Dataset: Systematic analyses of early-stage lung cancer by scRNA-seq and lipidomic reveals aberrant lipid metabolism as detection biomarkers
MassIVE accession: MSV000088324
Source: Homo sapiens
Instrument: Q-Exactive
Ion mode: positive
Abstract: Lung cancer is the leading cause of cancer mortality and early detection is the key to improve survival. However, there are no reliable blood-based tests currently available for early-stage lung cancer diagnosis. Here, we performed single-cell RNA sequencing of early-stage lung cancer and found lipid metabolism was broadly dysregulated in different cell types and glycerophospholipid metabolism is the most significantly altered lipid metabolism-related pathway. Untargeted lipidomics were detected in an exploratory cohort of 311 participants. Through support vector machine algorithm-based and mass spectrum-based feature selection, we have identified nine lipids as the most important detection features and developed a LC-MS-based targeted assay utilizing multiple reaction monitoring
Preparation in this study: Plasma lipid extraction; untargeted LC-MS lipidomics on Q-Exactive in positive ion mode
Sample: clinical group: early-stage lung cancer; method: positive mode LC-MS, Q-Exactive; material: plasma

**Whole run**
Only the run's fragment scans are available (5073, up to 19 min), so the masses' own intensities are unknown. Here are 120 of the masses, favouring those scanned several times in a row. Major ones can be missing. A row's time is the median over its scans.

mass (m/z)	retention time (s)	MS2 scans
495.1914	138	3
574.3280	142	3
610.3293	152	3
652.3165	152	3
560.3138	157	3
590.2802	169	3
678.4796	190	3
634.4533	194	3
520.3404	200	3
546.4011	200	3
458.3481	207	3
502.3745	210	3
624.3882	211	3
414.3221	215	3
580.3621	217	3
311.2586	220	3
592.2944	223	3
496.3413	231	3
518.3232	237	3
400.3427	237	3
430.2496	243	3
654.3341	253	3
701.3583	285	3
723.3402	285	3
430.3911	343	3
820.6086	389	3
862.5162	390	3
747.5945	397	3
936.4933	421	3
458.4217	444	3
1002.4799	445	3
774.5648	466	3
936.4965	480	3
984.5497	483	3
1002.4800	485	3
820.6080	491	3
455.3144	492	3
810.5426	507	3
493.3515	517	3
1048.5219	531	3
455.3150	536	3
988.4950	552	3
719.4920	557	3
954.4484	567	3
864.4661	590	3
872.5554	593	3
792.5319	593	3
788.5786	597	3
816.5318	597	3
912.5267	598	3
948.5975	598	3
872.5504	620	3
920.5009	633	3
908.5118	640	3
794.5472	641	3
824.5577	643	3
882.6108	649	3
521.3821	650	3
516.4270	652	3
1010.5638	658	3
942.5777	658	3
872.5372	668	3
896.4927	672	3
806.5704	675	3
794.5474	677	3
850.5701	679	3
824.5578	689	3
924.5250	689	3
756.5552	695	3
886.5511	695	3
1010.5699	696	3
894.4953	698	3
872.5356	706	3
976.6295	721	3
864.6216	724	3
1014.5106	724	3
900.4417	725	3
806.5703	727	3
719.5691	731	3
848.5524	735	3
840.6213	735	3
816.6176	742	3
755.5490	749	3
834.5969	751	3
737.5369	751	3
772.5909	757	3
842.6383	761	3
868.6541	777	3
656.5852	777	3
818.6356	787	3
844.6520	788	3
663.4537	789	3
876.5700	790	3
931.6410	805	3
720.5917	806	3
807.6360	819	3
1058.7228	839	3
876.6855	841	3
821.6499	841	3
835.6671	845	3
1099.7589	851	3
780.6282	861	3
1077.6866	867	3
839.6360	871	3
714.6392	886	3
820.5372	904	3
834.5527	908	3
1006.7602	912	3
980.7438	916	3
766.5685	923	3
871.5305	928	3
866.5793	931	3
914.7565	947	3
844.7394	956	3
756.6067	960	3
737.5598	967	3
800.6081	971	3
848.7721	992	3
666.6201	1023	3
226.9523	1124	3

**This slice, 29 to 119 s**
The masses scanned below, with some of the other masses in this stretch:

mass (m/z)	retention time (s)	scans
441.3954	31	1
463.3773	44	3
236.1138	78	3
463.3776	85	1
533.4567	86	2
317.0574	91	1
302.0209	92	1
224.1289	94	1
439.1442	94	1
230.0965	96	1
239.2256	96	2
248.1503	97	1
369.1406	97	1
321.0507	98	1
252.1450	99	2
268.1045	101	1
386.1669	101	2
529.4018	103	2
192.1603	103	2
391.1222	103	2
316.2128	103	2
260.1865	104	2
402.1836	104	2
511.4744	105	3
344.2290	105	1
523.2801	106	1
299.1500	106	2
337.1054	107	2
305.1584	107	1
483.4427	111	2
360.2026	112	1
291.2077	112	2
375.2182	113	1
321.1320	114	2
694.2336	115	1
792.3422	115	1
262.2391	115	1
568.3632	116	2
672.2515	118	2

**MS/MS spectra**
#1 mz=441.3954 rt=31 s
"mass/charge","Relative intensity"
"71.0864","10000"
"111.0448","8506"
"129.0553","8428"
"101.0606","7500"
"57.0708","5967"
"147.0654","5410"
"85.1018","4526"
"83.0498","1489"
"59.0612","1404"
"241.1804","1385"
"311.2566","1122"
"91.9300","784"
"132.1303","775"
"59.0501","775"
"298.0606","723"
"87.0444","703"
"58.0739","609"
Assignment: Likely formula C27H52O4 ([M+H]+, ion C27H53O4+). Confidence 0.88.
Annotated peaks:
57.0708 = C4H9+
59.0501 = C3H7O+
71.0864 = C5H11+
83.0498 = C5H7O+
85.1018 = C6H13+
87.0444 = C4H7O2+
101.0606 = C5H9O2+
111.0448 = C6H7O2+
129.0553 = C6H9O3+
147.0654 = C6H11O4+
241.1804 = C14H25O3+
Ranked candidates for C27H52O4 [M+H]+:
CCCCCCCCCCCCCOC(=O)CCCCC(=O)OCCCCCCCC (in silico) 0.14
other 0.86

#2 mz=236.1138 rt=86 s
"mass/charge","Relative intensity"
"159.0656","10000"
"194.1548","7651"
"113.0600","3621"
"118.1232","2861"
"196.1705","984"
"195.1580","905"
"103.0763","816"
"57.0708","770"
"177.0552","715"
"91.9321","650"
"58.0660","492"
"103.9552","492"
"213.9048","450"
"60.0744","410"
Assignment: Ion formula probably C9H18NO6+. Confidence 0.72.
Annotated peaks:
57.0708 = C4H9+ (C5H9NO6 lost)
103.0763 = C5H11O2+ (C4H7NO4 lost)
113.0600 = C6H9O2+ (C3H9NO4 lost)
159.0656 = C7H11O4+ (C2H7NO2 lost)

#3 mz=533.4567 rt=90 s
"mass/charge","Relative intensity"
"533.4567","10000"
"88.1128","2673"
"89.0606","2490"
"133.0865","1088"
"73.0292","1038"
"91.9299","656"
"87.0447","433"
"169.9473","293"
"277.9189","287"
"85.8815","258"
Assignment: By mass alone: 89.0606 C4H9O2+, 88.1128 C5H14N+, 87.0447 C4H7O2+, 73.0292 C3H5O2+. Often a marker: 89.0606 (polyethylene glycol unit); isomers are possible. Candidate ion formulas, none certain: C29H61N2O6+ 0.10.

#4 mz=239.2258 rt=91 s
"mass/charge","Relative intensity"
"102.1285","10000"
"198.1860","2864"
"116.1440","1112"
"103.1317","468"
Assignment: By mass alone: 102.1285 C6H16N+.

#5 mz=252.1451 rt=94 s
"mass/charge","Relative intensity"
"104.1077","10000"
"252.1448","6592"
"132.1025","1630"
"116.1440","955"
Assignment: Likely formula C10H22NO6 ([M]+, ion C10H22NO6+). Confidence 0.79.
Annotated peaks:
104.1077 = C5H14NO+ (C5H8O5 lost)
116.1440 = C7H18N+ (C3H4O6 lost)
132.1025 = C6H14NO2+ (C4H8O4 lost)
252.1448 = C10H22NO6+ (precursor)
Ranked candidates for C10H22NO6 [M]+:
C[N+](C)(C)CCOC(=O)C(O)C(O)C(O)CO (in silico) 0.20
other 0.80

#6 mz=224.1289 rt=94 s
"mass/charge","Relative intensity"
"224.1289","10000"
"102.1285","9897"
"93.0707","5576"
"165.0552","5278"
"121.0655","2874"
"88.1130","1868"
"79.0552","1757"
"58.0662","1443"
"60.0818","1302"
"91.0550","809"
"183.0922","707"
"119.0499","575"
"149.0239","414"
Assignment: The ion is C12H18NO3+. Confidence 1.00.
Annotated peaks:
58.0662 = C3H8N+ (C9H10O3 lost)
60.0818 = C3H10N+ (C9H8O3 lost)
79.0552 = C6H7+ (C6H11NO3 lost)
88.1130 = C5H14N+ (C7H4O3 lost)
91.0550 = C7H7+ (C5H11NO3 lost)
93.0707 = C7H9+ (C5H9NO3 lost)
119.0499 = C8H7O+ (C4H11NO2 lost)
121.0655 = C8H9O+ (C4H9NO2 lost)
165.0552 = C9H9O3+ (C3H9N lost)
224.1289 = C12H18NO3+ (precursor)

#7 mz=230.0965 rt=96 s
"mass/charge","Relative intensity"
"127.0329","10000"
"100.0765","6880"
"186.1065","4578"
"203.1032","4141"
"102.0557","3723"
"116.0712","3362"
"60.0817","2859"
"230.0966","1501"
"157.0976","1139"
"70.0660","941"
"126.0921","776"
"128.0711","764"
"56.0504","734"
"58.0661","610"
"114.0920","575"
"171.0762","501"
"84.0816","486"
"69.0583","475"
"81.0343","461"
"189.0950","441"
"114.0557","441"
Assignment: The ion is C9H16N3O2S+. Confidence 1.00.
Annotated peaks:
56.0504 = C3H6N+ (C6H10N2O2S lost)
58.0661 = C3H8N+ (C6H8N2O2S lost)
60.0817 = C3H10N+ (C6H6N2O2S lost)
70.0660 = C4H8N+ (C5H8N2O2S lost)
81.0343 = C5H5O+ (C4H11N3OS lost)
84.0816 = C5H10N+ (C4H6N2O2S lost)
100.0765 = C5H10NO+ (C4H6N2OS lost)
102.0557 = C4H8NO2+ (C5H8N2S lost)
114.0557 = C5H8NO2+ (C4H8N2S lost)
114.0920 = C6H12NO+ (C3H4N2OS lost)
116.0712 = C5H10NO2+ (C4H6N2S lost)
126.0921 = C7H12NO+ (C2H4N2OS lost)
127.0329 = C5H7N2S+ (C4H9NO2 lost)
128.0711 = C6H10NO2+ (C3H6N2S lost)
157.0976 = C7H13N2O2+ (C2H3NS lost)
186.1065 = C8H16N3S+ (CO2 lost)
230.0966 = C9H16N3O2S+ (precursor)

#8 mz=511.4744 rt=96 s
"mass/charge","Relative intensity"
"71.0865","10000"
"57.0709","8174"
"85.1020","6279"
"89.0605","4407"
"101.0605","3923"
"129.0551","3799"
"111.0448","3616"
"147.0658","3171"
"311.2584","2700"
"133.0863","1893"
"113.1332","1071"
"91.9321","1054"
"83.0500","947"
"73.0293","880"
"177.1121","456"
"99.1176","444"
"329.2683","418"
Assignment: Ion formula probably C32H63O4+. Confidence 0.83.
Annotated peaks:
57.0709 = C4H9+
71.0865 = C5H11+
73.0293 = C3H5O2+
83.0500 = C5H7O+
85.1020 = C6H13+
99.1176 = C7H15+
101.0605 = C5H9O2+
111.0448 = C6H7O2+
113.1332 = C8H17+
129.0551 = C6H9O3+
147.0658 = C6H11O4+
311.2584 = C19H35O3+

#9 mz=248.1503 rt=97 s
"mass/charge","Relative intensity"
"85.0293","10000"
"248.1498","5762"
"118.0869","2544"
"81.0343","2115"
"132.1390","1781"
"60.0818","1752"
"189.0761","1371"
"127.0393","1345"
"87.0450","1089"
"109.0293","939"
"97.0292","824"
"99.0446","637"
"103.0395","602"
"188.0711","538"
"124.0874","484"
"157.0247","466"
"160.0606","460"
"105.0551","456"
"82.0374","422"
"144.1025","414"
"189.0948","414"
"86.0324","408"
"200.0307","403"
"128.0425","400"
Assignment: Fragments are those of a acylcarnitine. Mass fits CAR 4:0;O, C11H21NO5, as [M+H]+.
Annotated peaks:
60.0818 = C3H10N+ (C8H12O5 lost)
81.0343 = C5H5O+
85.0293 = C4H5O2+ (C7H17NO3 lost)
87.0450 = C4H7O2+ (C7H15NO3 lost)
97.0292 = C5H5O2+
99.0446 = C5H7O2+ (C6H15NO3 lost)
103.0395 = C4H7O3+ (C7H15NO2 lost)
105.0551 = C4H9O3+ (C7H13NO2 lost)
109.0293 = C6H5O2+
118.0869 = C5H12NO2+ (C6H10O3 lost)
127.0393 = C6H7O3+
132.1390 = C7H18NO+ (C4H4O4 lost)
144.1025 = C7H14NO2+ (C4H8O3 lost)
160.0606 = C6H10NO4+ (C5H12O lost)
189.0761 = C8H13O5+ (C3H9N lost)
248.1498 = C11H22NO5+ (precursor)

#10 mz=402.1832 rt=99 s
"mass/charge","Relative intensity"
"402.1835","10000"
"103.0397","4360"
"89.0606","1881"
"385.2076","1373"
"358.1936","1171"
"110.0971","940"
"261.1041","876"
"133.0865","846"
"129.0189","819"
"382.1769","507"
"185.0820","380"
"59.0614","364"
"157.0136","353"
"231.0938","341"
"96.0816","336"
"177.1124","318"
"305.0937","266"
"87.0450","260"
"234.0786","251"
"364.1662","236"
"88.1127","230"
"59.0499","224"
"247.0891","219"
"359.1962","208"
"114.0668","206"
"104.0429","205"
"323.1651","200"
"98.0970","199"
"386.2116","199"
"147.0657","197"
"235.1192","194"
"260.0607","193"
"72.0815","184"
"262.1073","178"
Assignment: [M+H]+ of C21H24FN3O4: moxifloxacin, COc1c(N2CC3CCCNC3C2)c(F)cc2c(=O)c(C(=O)O)cn(C3CC3)c12, or an isomer much like it. Confidence 0.96.
Annotated peaks:
59.0499 = C3H7O+
59.0614 = C2H7N2+
72.0815 = C4H10N+
87.0450 = C4H7O2+
88.1127 = C5H14N+
96.0816 = C6H10N+
98.0970 = C6H12N+
103.0397 = C4H7O3+
110.0971 = C7H12N+
114.0668 = C4H8N3O+
129.0189 = C5H5O4+
147.0657 = C6H11O4+
185.0820 = C9H13O4+
231.0938 = C13H12FN2O+ (C8H13NO3 lost)
234.0786 = C12H12NO4+ (C9H13FN2 lost)
247.0891 = C13H12FN2O2+ (C8H13NO2 lost)
261.1041 = C14H14FN2O2+ (C7H11NO2 lost)
305.0937 = C15H14FN2O4+ (C6H11N lost)
358.1936 = C20H25FN3O2+ (CO2 lost)
364.1662 = C21H22N3O3+
382.1769 = C21H24N3O4+ (HF lost)
402.1835 = C21H25FN3O4+ (precursor)
Ranked candidates for C21H24FN3O4 [M+H]+:
moxifloxacin, COc1c(N2CC3CCCNC3C2)c(F)cc2c(=O)c(C(=O)O)cn(C3CC3)c12 0.46
COc1cc2c(=O)c(C(=O)O)cn(C3CC3)c2c(F)c1N1CC2CCCNC2C1 0.03
other 0.51

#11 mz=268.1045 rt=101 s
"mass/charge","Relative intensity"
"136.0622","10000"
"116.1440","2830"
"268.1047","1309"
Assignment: Likely formula C10H13N5O4 ([M+H]+, ion C10H14N5O4+). Confidence 0.96.
Annotated peaks:
136.0622 = C5H6N5+ (C5H8O4 lost)
268.1047 = C10H14N5O4+ (precursor)
Ranked candidates for C10H13N5O4 [M+H]+:
Adenosine, Nc1ncnc2c1ncn2C1OC(CO)C(O)C1O 0.33
2-(hydroxymethyl)-5-(2-imino-1H-purin-9-yl)oxolane-3,4-diol, N=c1nc2c(c[nH]1)ncn2C1OC(CO)C(O)C1O 0.03
other 0.64

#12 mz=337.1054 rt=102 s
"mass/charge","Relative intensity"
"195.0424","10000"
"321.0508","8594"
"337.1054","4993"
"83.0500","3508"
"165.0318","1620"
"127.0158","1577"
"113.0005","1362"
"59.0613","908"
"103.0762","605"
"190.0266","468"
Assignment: Likely formula C15H22O6 ([M+K]+, ion C15H22KO6+). This ion alone may not settle the call. Confidence 0.89.
Annotated peaks:
83.0500 = C5H7O+
103.0762 = C5H11O2+
113.0005 = C3H6KO2+
127.0158 = C4H8KO2+
165.0318 = C7H10KO2+ (C8H12O4 lost)
195.0424 = C8H12KO3+ (C7H10O3 lost)
337.1054 = C15H22KO6+ (precursor)

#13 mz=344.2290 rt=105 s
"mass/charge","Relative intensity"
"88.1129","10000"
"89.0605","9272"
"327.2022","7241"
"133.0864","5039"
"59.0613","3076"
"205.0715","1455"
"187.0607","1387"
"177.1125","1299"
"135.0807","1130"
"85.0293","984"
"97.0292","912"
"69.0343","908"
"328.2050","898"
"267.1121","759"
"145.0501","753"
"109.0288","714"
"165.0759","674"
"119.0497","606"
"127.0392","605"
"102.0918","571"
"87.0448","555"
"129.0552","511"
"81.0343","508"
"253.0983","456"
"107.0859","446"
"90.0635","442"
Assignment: The ion is C14H34NO8+. Confidence 0.99.
Annotated peaks:
69.0343 = C4H5O+
81.0343 = C5H5O+
85.0293 = C4H5O2+
87.0448 = C4H7O2+
89.0605 = C4H9O2+
97.0292 = C5H5O2+
107.0859 = C8H11+
109.0288 = C6H5O2+
119.0497 = C8H7O+
127.0392 = C6H7O3+
129.0552 = C6H9O3+
133.0864 = C6H13O3+
135.0807 = C9H11O+
145.0501 = C6H9O4+
165.0759 = C6H13O5+
177.1125 = C8H17O4+
187.0607 = C8H11O5+
327.2022 = C14H31O8+ (NH3 lost)

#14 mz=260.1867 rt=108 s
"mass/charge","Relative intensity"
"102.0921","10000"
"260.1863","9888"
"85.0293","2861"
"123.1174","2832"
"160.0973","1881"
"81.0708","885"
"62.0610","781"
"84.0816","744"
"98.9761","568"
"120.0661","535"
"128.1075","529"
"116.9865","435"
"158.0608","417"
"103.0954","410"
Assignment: Ion formula probably C13H26NO4+. Confidence 0.74.
Annotated peaks:
62.0610 = C2H8NO+ (C11H18O3 lost)
81.0708 = C6H9+ (C7H17NO4 lost)
84.0816 = C5H10N+ (C8H16O4 lost)
85.0293 = C4H5O2+ (C9H21NO2 lost)
102.0921 = C5H12NO+ (C8H14O3 lost)
120.0661 = C4H10NO3+ (C9H16O lost)
123.1174 = C9H15+ (C4H11NO4 lost)
128.1075 = C7H14NO+ (C6H12O3 lost)
160.0973 = C7H14NO3+ (C6H12O lost)
260.1863 = C13H26NO4+ (precursor)

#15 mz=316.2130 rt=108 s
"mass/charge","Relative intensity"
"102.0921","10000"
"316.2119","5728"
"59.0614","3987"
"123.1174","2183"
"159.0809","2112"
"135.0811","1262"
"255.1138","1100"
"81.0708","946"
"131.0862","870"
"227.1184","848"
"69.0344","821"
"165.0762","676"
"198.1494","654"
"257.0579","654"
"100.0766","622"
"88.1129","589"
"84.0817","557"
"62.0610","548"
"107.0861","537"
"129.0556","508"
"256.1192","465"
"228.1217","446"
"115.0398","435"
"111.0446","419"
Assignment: Likely formula C16H29NO5 ([M+H]+, ion C16H30NO5+). This scan alone may not settle the call. Confidence 0.85.
Annotated peaks:
62.0610 = C2H8NO+
69.0344 = C4H5O+
81.0708 = C6H9+
84.0817 = C5H10N+
88.1129 = C5H14N+
100.0766 = C5H10NO+
102.0921 = C5H12NO+
107.0861 = C8H11+
111.0446 = C6H7O2+
115.0398 = C5H7O3+
123.1174 = C9H15+ (C7H15NO5 lost)
129.0556 = C6H9O3+ (C10H21NO2 lost)
131.0862 = C10H11+
135.0811 = C9H11O+
159.0809 = C11H11O+
165.0762 = C6H13O5+ (C10H17N lost)
198.1494 = C11H20NO2+ (C5H10O3 lost)
316.2119 = C16H30NO5+ (precursor)
Ranked candidates for C16H29NO5 [M+H]+:
COC(=O)CCC(=O)OCCN1C(C)(C)CC(O)CC1(C)C 0.09
CC1(C)CC(OC(=O)CCCC(=O)O)CC(C)(C)N1CCO (in silico) 0.03
other 0.88

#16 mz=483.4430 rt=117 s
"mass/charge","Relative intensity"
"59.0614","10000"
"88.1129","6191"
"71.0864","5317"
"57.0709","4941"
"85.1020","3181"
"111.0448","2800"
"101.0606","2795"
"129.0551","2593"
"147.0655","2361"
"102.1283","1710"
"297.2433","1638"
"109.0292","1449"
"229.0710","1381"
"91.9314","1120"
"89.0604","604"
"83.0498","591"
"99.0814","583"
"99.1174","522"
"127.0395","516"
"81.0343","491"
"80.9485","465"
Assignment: Likely formula C30H58O4 ([M+H]+, ion C30H59O4+). This scan alone may not settle the call. Confidence 0.91.
Annotated peaks:
57.0709 = C4H9+
71.0864 = C5H11+
81.0343 = C5H5O+
83.0498 = C5H7O+
85.1020 = C6H13+
99.0814 = C6H11O+
99.1174 = C7H15+
101.0606 = C5H9O2+
109.0292 = C6H5O2+
111.0448 = C6H7O2+
127.0395 = C6H7O3+
129.0551 = C6H9O3+
147.0655 = C6H11O4+
297.2433 = C18H33O3+ (C12H26O lost)
Ranked candidates for C30H58O4 [M+H]+:
bis(10-methylundecyl) hexanedioate, CC(C)CCCCCCCCCOC(=O)CCCCC(=O)OCCCCCCCCCC(C)C 0.21
didodecyl hexanedioate, CCCCCCCCCCCCOC(=O)CCCCC(=O)OCCCCCCCCCCCC 0.08
bis(2-ethyldecyl) hexanedioate, CCCCCCCCC(CC)COC(=O)CCCCC(=O)OCC(CC)CCCCCCCC 0.04
bis(2-butyloctyl) hexanedioate, CCCCCCC(CCCC)COC(=O)CCCCC(=O)OCC(CCCC)CCCCCC 0.04
other 0.63

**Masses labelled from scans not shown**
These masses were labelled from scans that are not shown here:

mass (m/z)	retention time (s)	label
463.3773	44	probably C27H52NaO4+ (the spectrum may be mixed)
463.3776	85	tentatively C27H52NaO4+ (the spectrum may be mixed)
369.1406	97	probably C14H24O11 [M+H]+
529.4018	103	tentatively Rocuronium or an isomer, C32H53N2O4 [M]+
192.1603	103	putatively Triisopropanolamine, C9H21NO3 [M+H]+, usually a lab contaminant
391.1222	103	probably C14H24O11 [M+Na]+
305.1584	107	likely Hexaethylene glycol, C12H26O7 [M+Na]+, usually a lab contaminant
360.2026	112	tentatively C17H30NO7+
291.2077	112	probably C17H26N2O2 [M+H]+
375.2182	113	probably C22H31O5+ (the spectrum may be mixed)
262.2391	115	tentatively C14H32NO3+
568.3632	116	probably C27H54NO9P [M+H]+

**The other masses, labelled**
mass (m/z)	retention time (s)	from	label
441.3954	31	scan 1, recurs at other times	probably C27H52O4 [M+H]+ (perhaps background, or a peak's tail)
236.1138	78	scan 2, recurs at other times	tentatively C9H18NO6+ (perhaps background, or a peak's tail)
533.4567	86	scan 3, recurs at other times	unlabelled (perhaps background, or a peak's tail)
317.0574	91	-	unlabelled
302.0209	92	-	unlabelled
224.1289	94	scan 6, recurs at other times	C12H18NO3+ (perhaps background, or a peak's tail)
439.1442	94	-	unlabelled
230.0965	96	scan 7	C9H16N3O2S+
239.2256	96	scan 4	unlabelled
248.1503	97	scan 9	CAR 4:0;O, C11H21NO5 [M+H]+
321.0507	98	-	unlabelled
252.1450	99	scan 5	probably C10H22NO6 [M]+
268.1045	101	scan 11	probably C10H13N5O4 [M+H]+
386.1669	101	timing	probably [M+NH4]+ of the molecule that gives 369.1406 (C14H24O11)
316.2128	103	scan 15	probably C16H29NO5 [M+H]+
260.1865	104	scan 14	tentatively C13H26NO4+
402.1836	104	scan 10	moxifloxacin or an isomer, C21H24FN3O4 [M+H]+
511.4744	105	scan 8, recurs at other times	tentatively C32H63O4+ (perhaps background, or a peak's tail)
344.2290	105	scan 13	C14H34NO8+
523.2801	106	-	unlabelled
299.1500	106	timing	probably [M+H]+ of the molecule that gives 337.1054 (C15H22O6)
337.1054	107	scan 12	probably C15H22O6 [M+K]+
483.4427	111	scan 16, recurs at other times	probably C30H58O4 [M+H]+ (perhaps background, or a peak's tail)
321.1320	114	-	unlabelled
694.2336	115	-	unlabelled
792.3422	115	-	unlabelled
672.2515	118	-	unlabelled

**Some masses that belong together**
- At 97 s, 2 masses probably come from one molecule, C14H24O11: 369.1406 [M+H]+ and 386.1669 [M+NH4]+.
- At 107 s, 2 masses probably come from one molecule, C15H22O6: 337.1054 [M+K]+ and 299.1500 [M+H]+.